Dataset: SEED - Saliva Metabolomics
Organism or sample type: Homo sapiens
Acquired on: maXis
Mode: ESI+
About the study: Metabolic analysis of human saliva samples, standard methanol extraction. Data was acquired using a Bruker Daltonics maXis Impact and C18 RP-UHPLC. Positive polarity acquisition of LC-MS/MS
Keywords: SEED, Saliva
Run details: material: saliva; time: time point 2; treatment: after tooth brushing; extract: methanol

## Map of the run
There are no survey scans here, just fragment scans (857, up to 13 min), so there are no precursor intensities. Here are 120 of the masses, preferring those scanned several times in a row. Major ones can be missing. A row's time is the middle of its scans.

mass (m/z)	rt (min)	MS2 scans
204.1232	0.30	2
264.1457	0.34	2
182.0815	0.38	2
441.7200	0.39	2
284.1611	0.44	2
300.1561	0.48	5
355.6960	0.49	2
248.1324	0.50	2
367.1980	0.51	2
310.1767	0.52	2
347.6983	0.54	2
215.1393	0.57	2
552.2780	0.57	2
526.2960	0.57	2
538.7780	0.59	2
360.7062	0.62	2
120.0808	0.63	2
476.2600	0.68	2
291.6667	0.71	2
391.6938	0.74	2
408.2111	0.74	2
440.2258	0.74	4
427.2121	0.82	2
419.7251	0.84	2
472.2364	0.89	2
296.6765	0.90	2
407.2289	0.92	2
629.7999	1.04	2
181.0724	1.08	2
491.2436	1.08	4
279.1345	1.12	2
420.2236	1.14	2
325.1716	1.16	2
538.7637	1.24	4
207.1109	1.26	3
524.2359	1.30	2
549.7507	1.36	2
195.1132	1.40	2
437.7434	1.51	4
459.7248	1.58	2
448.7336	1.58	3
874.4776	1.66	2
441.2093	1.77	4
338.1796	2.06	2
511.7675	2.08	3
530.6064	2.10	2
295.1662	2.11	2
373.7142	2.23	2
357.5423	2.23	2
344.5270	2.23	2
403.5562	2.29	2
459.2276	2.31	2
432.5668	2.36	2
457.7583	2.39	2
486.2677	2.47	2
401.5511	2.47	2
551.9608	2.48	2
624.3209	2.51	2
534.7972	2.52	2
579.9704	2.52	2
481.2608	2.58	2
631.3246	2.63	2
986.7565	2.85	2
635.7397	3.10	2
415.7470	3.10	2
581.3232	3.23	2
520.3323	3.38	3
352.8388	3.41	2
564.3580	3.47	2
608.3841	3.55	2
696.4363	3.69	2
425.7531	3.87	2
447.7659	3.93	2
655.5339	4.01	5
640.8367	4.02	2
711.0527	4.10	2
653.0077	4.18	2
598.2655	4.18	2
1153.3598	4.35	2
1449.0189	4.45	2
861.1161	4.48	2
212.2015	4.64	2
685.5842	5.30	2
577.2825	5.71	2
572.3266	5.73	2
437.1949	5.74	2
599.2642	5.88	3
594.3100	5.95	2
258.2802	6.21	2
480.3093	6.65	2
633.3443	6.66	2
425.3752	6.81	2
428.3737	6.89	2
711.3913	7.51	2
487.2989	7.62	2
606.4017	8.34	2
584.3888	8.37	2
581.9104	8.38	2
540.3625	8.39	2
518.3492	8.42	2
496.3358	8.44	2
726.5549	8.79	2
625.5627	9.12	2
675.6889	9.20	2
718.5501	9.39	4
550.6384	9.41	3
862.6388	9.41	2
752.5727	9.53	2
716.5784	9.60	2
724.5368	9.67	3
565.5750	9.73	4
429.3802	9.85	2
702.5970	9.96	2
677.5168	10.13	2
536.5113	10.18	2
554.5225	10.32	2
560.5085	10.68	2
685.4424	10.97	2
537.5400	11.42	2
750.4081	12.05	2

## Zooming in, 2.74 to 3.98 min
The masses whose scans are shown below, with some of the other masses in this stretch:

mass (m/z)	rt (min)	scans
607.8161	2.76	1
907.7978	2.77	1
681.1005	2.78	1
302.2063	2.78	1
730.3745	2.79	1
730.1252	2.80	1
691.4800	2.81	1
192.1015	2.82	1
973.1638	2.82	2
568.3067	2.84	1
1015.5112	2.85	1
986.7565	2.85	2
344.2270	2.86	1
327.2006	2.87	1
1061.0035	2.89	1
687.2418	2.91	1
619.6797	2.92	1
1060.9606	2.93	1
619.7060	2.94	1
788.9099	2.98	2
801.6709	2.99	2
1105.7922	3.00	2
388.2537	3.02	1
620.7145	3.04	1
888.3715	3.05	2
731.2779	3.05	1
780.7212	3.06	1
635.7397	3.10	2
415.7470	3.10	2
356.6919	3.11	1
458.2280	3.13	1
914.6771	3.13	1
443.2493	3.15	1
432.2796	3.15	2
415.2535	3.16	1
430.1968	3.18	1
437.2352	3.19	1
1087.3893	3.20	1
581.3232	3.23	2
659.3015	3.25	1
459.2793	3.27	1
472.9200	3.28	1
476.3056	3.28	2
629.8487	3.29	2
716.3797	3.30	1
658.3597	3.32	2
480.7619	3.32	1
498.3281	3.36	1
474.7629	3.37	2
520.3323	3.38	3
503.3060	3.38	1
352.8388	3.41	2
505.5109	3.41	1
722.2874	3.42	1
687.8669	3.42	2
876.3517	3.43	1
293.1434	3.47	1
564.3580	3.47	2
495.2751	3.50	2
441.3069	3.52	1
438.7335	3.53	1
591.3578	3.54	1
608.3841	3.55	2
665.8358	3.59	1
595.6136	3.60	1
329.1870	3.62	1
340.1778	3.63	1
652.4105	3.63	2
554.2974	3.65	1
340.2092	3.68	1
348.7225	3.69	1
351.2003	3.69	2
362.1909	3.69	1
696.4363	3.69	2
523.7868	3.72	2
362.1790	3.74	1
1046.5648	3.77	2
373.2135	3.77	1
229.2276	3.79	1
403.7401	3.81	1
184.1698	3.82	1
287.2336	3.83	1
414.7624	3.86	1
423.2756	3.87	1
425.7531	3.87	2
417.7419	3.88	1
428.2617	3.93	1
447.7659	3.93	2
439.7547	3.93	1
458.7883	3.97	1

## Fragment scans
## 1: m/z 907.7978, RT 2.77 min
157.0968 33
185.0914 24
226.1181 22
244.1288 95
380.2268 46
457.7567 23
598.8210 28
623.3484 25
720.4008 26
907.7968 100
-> No confident match or formula.

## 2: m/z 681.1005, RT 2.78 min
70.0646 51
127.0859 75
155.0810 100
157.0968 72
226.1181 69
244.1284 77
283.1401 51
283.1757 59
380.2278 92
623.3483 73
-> Fragments with one fitting formula: 70.0646 C4H8N+. Commonly read as 70.0646 (proline immonium), though other structures fit.

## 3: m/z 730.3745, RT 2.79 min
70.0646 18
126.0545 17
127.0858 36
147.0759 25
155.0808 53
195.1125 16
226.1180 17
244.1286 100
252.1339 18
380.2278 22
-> Tentative formulas, best first: C29H56N5O16+, score 0.09. Fragments with one fitting formula: 147.0759 C5H11N2O3+, 70.0646 C4H8N+. Commonly read as 70.0646 (proline immonium), though other structures fit.

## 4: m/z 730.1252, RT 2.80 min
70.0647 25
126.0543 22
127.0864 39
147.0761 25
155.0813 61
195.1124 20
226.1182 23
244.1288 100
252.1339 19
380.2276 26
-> Fragments with one fitting formula: 147.0761 C5H11N2O3+, 70.0647 C4H8N+. Commonly read as 70.0647 (proline immonium), though other structures fit.

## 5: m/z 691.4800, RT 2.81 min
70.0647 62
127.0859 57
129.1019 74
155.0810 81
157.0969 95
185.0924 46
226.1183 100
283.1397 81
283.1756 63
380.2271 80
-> Fragments with one fitting formula: 70.0647 C4H8N+. Commonly read as 70.0647 (proline immonium), though other structures fit.

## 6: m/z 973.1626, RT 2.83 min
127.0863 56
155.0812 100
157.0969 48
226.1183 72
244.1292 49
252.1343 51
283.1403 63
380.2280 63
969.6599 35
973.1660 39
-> No annotation.

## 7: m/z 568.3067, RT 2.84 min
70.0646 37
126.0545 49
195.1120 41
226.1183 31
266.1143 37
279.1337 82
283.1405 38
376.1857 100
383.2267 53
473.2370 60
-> Fragments with one fitting formula: 70.0646 C4H8N+. Commonly read as 70.0646 (proline immonium), though other structures fit.

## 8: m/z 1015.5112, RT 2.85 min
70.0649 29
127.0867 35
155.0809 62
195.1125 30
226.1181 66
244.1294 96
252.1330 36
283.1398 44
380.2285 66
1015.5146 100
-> Fragments with one fitting formula: 127.0867 C6H11N2O+, 70.0649 C4H8N+. Commonly read as 70.0649 (proline immonium), though other structures fit.

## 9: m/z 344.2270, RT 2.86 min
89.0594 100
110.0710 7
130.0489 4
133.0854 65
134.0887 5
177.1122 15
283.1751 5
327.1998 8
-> C14H30O8, seen as [M+NH4]+; assigned to heptaethylene glycol, OCCOCCOCCOCCOCCOCCOCCO. Likely class: Organooxygen compounds.
Structure candidates for C14H30O8 [M+NH4]+, most likely first: heptaethylene glycol, OCCOCCOCCOCCOCCOCCOCCO: 0.95 | not listed: 0.05
Peak assignments: 89.0594 = C4H9O2+ (*CCOCCO) | 133.0854 = C6H13O3+ (*CCOCCOCCO) | 177.1122 = C8H17O4+ (*CCOCCOCCOCCO) | 283.1751 = C12H27O7+ (*OCCOCCOCCOCCOCCOCCO)

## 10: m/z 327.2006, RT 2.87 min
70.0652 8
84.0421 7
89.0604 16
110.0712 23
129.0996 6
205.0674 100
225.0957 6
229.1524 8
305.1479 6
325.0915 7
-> Appears at about the same time as scan 9, and together they fit one molecule, C14H30O8, as [M+NH4]+ there and [M+H]+ here. From this scan alone: Fragments with one fitting formula: 110.0712 C5H8N3+, 89.0604 C4H9O2+, 70.0652 C4H8N+. Commonly read as 110.0712 (histidine immonium), 89.0604 (polyethylene glycol unit), though other structures fit.

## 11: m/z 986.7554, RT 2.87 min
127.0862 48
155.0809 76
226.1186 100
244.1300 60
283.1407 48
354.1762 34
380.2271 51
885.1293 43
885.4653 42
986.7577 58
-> Unassigned.

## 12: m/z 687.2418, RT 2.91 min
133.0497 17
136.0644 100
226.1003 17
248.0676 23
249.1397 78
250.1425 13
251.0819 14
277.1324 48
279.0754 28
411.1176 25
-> Fragments with one fitting formula: 133.0497 C5H9O4+.

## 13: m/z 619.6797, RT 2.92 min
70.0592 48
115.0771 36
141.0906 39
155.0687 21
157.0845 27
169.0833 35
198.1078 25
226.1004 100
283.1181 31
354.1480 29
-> Unassigned.

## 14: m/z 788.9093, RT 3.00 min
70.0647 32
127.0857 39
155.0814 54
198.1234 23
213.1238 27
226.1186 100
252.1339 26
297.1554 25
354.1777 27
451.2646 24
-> Fragments with one fitting formula: 155.0814 C7H11N2O2+, 70.0647 C4H8N+. Commonly read as 70.0647 (proline immonium), though other structures fit.

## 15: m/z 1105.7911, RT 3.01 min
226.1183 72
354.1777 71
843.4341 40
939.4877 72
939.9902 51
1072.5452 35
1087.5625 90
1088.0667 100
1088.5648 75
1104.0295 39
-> Not annotated.

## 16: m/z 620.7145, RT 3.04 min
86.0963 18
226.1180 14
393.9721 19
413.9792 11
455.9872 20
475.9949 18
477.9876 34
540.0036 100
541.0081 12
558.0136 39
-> Fragments with one fitting formula: 86.0963 C5H12N+. Commonly read as 86.0963 (leucine or isoleucine immonium), though other structures fit.

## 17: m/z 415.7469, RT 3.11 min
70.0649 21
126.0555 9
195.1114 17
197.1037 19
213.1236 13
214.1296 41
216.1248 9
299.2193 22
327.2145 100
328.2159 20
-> Fragments with one fitting formula: 126.0555 C6H8NO2+, 70.0649 C4H8N+. Commonly read as 70.0649 (proline immonium), though other structures fit.

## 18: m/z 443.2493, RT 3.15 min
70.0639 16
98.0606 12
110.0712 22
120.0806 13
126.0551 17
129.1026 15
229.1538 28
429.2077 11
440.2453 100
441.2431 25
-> Tentative composition C20H35N4O7+. This scan alone may not settle the call. Much of the strong signal is not assigned to this ion.

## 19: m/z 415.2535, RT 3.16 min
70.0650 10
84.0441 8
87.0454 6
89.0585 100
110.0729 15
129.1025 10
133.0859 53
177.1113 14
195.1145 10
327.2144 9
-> Fragments with one fitting formula: 133.0859 C6H13O3+, 129.1025 C6H13N2O+, 84.0441 C4H6NO+, 70.0650 C4H8N+. Commonly read as 133.0859 (polyethylene glycol unit), though other structures fit.

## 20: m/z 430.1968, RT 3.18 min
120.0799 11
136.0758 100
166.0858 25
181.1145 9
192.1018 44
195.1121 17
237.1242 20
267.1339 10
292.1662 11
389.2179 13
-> [M+H]+ of C22H27N3O6; probably Tyr-Thr-Phe, CC(O)C(NC(=O)C(N)Cc1ccc(O)cc1)C(=O)NC(Cc1ccccc1)C(=O)O or a near isomer. Likely class: Carboxylic acids and derivatives.
Peak assignments: 120.0799 = C8H10N+ | 136.0758 = C8H10NO+ | 166.0858 = C9H12NO2+ | 192.1018 = C11H14NO2+ | 195.1121 = C10H15N2O2+ | 237.1242 = C12H17N2O3+ | 267.1339 = C13H19N2O4+ | 292.1662 = C15H22N3O3+

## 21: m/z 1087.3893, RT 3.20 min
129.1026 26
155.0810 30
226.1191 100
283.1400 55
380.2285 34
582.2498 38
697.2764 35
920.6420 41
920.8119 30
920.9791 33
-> Fragments with one fitting formula: 129.1026 C6H13N2O+.

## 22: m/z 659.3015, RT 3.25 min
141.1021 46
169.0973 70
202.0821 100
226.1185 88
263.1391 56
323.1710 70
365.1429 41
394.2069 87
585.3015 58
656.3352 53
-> Tentative composition C31H43N6O10+. This scan alone may not settle the call.
Peak assignments: 141.1021 = C7H13N2O+ | 169.0973 = C8H13N2O2+ | 202.0821 = C7H12N3O4+ | 226.1185 = C10H16N3O3+ | 263.1391 = C14H19N2O3+ | 585.3015 = C29H41N6O7+ (loss of C2H2O3)

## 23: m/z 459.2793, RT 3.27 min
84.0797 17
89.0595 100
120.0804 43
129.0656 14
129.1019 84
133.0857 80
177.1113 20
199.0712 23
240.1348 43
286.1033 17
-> Fragments with one fitting formula: 129.0656 C5H9N2O2+, 120.0804 C8H10N+, 89.0595 C4H9O2+. Commonly read as 120.0804 (phenylalanine immonium), 89.0595 (polyethylene glycol unit), though other structures fit.

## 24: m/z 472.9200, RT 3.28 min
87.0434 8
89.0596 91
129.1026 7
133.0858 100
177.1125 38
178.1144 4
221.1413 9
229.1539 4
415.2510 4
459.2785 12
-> Fragments with one fitting formula: 133.0858 C6H13O3+, 129.1026 C6H13N2O+, 89.0596 C4H9O2+, 87.0434 C4H7O2+. Commonly read as 133.0858 (polyethylene glycol unit), 89.0596 (polyethylene glycol unit), though other structures fit.

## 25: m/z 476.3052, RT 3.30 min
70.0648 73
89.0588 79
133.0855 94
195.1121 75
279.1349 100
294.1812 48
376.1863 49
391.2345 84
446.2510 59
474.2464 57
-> Tentative composition C20H46NO11+. This scan alone may not settle the call. Much of the strong signal is not assigned to this ion.

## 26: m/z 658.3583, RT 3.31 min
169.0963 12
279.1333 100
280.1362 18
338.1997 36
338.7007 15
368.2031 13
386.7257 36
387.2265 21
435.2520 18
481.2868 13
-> Tentative composition C32H48N7O8+.
Peak assignments: 169.0963 = C8H13N2O2+ | 279.1333 = C14H19N2O4+ | 338.1997 = C21H26N2O2+•

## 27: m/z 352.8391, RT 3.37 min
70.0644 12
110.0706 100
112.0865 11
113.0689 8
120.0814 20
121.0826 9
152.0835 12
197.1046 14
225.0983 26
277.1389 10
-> Fragments with one fitting formula: 120.0814 C8H10N+, 112.0865 C5H10N3+, 110.0706 C5H8N3+, 70.0644 C4H8N+. Commonly read as 120.0814 (phenylalanine immonium), 110.0706 (histidine immonium), though other structures fit.

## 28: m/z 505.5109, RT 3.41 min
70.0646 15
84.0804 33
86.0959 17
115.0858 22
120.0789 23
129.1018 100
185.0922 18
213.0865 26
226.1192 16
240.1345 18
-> Tentative formulas, best first: C33H65N2O+, score 0.17. Fragments with one fitting formula: 86.0959 C5H12N+, 84.0804 C5H10N+, 70.0646 C4H8N+. Commonly read as 86.0959 (leucine or isoleucine immonium), 84.0804 (lysine or pipecolate immonium), 70.0646 (proline immonium), though other structures fit.

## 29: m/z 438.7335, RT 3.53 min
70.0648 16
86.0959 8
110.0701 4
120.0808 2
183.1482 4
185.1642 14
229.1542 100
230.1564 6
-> Fragments with one fitting formula: 86.0959 C5H12N+, 70.0648 C4H8N+. Commonly read as 70.0648 (proline immonium), though other structures fit.

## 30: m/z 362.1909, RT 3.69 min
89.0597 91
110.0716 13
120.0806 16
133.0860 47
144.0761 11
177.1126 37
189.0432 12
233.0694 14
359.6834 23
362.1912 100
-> Fragments with one fitting formula: 144.0761 C5H10N3O2+, 133.0860 C6H13O3+, 120.0806 C8H10N+, 89.0597 C4H9O2+. Commonly read as 133.0860 (polyethylene glycol unit), 120.0806 (phenylalanine immonium), 89.0597 (polyethylene glycol unit), though other structures fit.

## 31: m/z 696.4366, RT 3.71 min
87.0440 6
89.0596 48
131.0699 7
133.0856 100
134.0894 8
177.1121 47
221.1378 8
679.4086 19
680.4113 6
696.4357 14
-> [M+NH4]+ of C30H62O16, probably HO-PEG15-OH, OCCOCCOCCOCCOCCOCCOCCOCCOCCOCCOCCOCCOCCOCCOCCO.
Structure candidates for C30H62O16 [M+NH4]+, most likely first: HO-PEG15-OH, OCCOCCOCCOCCOCCOCCOCCOCCOCCOCCOCCOCCOCCOCCOCCO: 0.75 | not listed: 0.25
Peak assignments: 87.0440 = C4H7O2+ | 89.0596 = C4H9O2+ (*CCOCCO) | 131.0699 = C6H11O3+ | 133.0856 = C6H13O3+ (*CCOCCOCCO) | 177.1121 = C8H17O4+ (*CCOCCOCCOCCO) | 221.1378 = C10H21O5+ (*CCOCCOCCOCCOCCO) | 679.4086 = C30H63O16+ (loss of NH3) | 696.4357 = C30H66NO16+ precursor

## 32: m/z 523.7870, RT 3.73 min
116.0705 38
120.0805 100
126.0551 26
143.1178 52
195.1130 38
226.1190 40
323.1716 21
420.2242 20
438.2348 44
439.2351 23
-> Fragments with one fitting formula: 143.1178 C7H15N2O+, 126.0551 C6H8NO2+, 120.0805 C8H10N+, 116.0705 C5H10NO2+. Commonly read as 120.0805 (phenylalanine immonium), though other structures fit.

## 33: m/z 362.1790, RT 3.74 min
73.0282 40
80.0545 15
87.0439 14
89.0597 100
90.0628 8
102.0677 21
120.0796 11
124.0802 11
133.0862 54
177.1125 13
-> Tentative formulas, best first: C14H29NNaO8+, score 0.11. Fragments with one fitting formula: 133.0862 C6H13O3+, 89.0597 C4H9O2+, 87.0439 C4H7O2+, 73.0282 C3H5O2+. Commonly read as 133.0862 (polyethylene glycol unit), 89.0597 (polyethylene glycol unit), though other structures fit.

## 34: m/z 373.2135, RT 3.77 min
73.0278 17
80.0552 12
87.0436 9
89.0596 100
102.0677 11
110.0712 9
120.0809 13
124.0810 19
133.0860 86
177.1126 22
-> Reads as magnesium adduct ion (MgC17H35NO4S+).

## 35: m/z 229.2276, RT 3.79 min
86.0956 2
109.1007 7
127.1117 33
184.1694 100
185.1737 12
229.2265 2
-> [M+H]+ of C13H28N2O, probably N-[3-(dimethylamino)propyl]octanamide, CCCCCCCC(=O)NCCCN(C)C. Likely class: Fatty Acyls.
Structure candidates for C13H28N2O [M+H]+, most likely first: N-[3-(dimethylamino)propyl]octanamide, CCCCCCCC(=O)NCCCN(C)C: 0.78 | not listed: 0.22
Peak assignments: 109.1007 = C8H13+ | 127.1117 = C8H15O+ (*C(=O)CCCCCCC) | 184.1694 = C11H22NO+ (loss of C2H7N) | 229.2265 = C13H29N2O+ precursor

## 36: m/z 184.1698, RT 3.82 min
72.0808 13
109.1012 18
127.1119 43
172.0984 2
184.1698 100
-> The ion is C11H22NO+. May be an in-source fragment.
Peak assignments: 72.0808 = C4H10N+ | 109.1012 = C8H13+ (loss of C3H9NO) | 127.1119 = C8H15O+ (loss of C3H7N) | 184.1698 = C11H22NO+ precursor

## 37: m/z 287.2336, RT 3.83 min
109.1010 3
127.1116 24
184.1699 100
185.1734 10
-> [M+H]+ of C15H30N2O3, probably carboxymethyl-dimethyl-[3-(octanoylamino)propyl]azanium, CCCCCCCC(=O)NCCC[N+](C)(C)CC(=O)[O-].
Structure candidates for C15H30N2O3 [M+H]+, most likely first: carboxymethyl-dimethyl-[3-(octanoylamino)propyl]azanium, CCCCCCCC(=O)NCCC[N+](C)(C)CC(=O)[O-]: 0.82 | not listed: 0.18
Peak assignments: 127.1116 = C8H15O+ (*C(=O)CCCCCCC) | 184.1699 = C11H22NO+ (*CCCNC(=O)CCCCCCC)

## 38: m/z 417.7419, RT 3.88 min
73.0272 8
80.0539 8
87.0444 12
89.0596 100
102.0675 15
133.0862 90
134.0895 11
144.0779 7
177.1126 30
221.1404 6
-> Fragments with one fitting formula: 133.0862 C6H13O3+, 89.0596 C4H9O2+, 87.0444 C4H7O2+. Commonly read as 133.0862 (polyethylene glycol unit), 89.0596 (polyethylene glycol unit), though other structures fit.

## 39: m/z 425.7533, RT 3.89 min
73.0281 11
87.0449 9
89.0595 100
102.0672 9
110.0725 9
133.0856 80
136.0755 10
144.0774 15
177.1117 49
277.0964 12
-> Fragments with one fitting formula: 89.0595 C4H9O2+, 73.0281 C3H5O2+. Commonly read as 89.0595 (polyethylene glycol unit), though other structures fit.

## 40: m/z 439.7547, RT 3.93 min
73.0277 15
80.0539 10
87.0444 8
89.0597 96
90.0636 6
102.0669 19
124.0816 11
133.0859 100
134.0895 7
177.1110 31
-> Fragments with one fitting formula: 133.0859 C6H13O3+, 89.0597 C4H9O2+, 87.0444 C4H7O2+, 73.0277 C3H5O2+. Commonly read as 133.0859 (polyethylene glycol unit), 89.0597 (polyethylene glycol unit), though other structures fit.

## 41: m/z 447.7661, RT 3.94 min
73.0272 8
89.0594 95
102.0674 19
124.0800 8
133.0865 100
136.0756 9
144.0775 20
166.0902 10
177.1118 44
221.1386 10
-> Fragments with one fitting formula: 136.0756 C8H10NO+, 133.0865 C6H13O3+, 89.0594 C4H9O2+. Commonly read as 133.0865 (polyethylene glycol unit), 89.0594 (polyethylene glycol unit), though other structures fit.

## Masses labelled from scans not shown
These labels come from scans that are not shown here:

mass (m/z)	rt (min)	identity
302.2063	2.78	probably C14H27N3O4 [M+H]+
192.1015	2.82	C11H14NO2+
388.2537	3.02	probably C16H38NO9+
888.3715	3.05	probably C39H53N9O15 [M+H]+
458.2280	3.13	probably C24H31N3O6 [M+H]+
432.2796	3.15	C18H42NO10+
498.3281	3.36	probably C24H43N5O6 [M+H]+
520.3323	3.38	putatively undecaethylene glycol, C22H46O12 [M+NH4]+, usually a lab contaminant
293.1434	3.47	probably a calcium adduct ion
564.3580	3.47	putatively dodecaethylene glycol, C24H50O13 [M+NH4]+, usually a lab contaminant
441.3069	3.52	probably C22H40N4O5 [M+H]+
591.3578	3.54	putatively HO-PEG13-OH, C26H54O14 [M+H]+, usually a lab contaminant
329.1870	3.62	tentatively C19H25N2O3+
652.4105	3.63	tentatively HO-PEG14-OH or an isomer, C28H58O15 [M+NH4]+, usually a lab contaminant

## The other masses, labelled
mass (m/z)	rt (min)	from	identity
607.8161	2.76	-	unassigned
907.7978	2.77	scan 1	unassigned
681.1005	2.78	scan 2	unassigned
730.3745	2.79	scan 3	unassigned
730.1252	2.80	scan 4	unassigned
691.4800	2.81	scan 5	unassigned
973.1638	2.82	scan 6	unassigned
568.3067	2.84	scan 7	unassigned
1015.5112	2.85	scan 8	unassigned
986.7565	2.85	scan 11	unassigned
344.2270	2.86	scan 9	heptaethylene glycol, C14H30O8 [M+NH4]+, usually a lab contaminant
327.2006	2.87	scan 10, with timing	probably [M+H]+ of the molecule that gives 344.2270 (heptaethylene glycol), usually a lab contaminant
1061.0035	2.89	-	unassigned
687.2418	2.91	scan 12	unassigned
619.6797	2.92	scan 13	unassigned
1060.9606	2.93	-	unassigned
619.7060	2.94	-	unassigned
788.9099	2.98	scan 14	unassigned
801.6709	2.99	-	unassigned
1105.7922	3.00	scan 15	unassigned
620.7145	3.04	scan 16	unassigned
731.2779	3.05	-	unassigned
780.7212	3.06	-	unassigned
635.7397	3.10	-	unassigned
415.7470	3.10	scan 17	unassigned
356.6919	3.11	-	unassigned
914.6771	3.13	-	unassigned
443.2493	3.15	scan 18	tentatively C20H35N4O7+ (the spectrum may be mixed)
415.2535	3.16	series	likely a PEG-type polymer or detergent, in a series 44.026 Da apart in neutral mass
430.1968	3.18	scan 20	likely Tyr-Thr-Phe or an isomer, C22H27N3O6 [M+H]+
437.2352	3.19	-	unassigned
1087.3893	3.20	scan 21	unassigned
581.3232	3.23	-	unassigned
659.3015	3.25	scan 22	tentatively C31H43N6O10+
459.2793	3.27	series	likely a PEG-type polymer or detergent, in a series 44.026 Da apart in neutral mass
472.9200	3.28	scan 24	unassigned
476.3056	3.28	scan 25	tentatively C20H46NO11+ (the spectrum may be mixed)
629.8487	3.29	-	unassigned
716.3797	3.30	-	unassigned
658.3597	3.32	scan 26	tentatively C32H48N7O8+
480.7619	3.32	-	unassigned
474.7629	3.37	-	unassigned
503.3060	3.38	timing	probably [M+H]+ of the molecule that gives 520.3323 (putatively undecaethylene glycol), usually a lab contaminant
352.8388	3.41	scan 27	unassigned
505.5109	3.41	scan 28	unassigned
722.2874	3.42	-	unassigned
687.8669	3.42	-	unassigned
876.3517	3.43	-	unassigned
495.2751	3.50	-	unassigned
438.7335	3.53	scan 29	unassigned
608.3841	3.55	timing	probably [M+NH4]+ of the molecule that gives 591.3578 (putatively HO-PEG13-OH), usually a lab contaminant
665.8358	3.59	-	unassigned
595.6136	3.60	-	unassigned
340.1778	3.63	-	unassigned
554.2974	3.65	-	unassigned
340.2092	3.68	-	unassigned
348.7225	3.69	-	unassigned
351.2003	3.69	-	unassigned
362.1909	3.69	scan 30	unassigned
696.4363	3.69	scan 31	likely HO-PEG15-OH, C30H62O16 [M+NH4]+, usually a lab contaminant
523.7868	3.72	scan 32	unassigned
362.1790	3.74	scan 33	unassigned
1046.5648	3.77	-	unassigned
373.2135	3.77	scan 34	probably a magnesium adduct ion
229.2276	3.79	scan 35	likely N-[3-(dimethylamino)propyl]octanamide, C13H28N2O [M+H]+, usually a lab contaminant
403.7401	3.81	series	likely a PEG-type polymer or detergent, in a series 44.026 Da apart in neutral mass
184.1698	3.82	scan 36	C11H22NO+
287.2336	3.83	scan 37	likely carboxymethyl-dimethyl-[3-(octanoylamino)propyl]azanium, C15H30N2O3 [M+H]+, usually a lab contaminant
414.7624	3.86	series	likely a PEG-type polymer or detergent, in a series 44.026 Da apart in neutral mass
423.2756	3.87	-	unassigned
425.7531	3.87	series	likely a PEG-type polymer or detergent, in a series 44.026 Da apart in neutral mass
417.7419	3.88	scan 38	unassigned
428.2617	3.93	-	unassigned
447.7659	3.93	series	likely a PEG-type polymer or detergent, in a series 44.026 Da apart in neutral mass
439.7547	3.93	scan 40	unassigned
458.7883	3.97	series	likely a PEG-type polymer or detergent, in a series 44.026 Da apart in neutral mass

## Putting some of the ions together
- At 2.86 min, 2 masses probably come from one molecule, heptaethylene glycol (C14H30O8), usually a lab contaminant: 344.2270 [M+NH4]+ and 327.2006 [M+H]+.
- At 3.38 min, 2 masses probably come from one molecule, putatively undecaethylene glycol (C22H46O12), usually a lab contaminant: 520.3323 [M+NH4]+ and 503.3060 [M+H]+.
- At 3.54 min, 2 masses probably come from one molecule, putatively HO-PEG13-OH (C26H54O14), usually a lab contaminant: 591.3578 [M+H]+ and 608.3841 [M+NH4]+.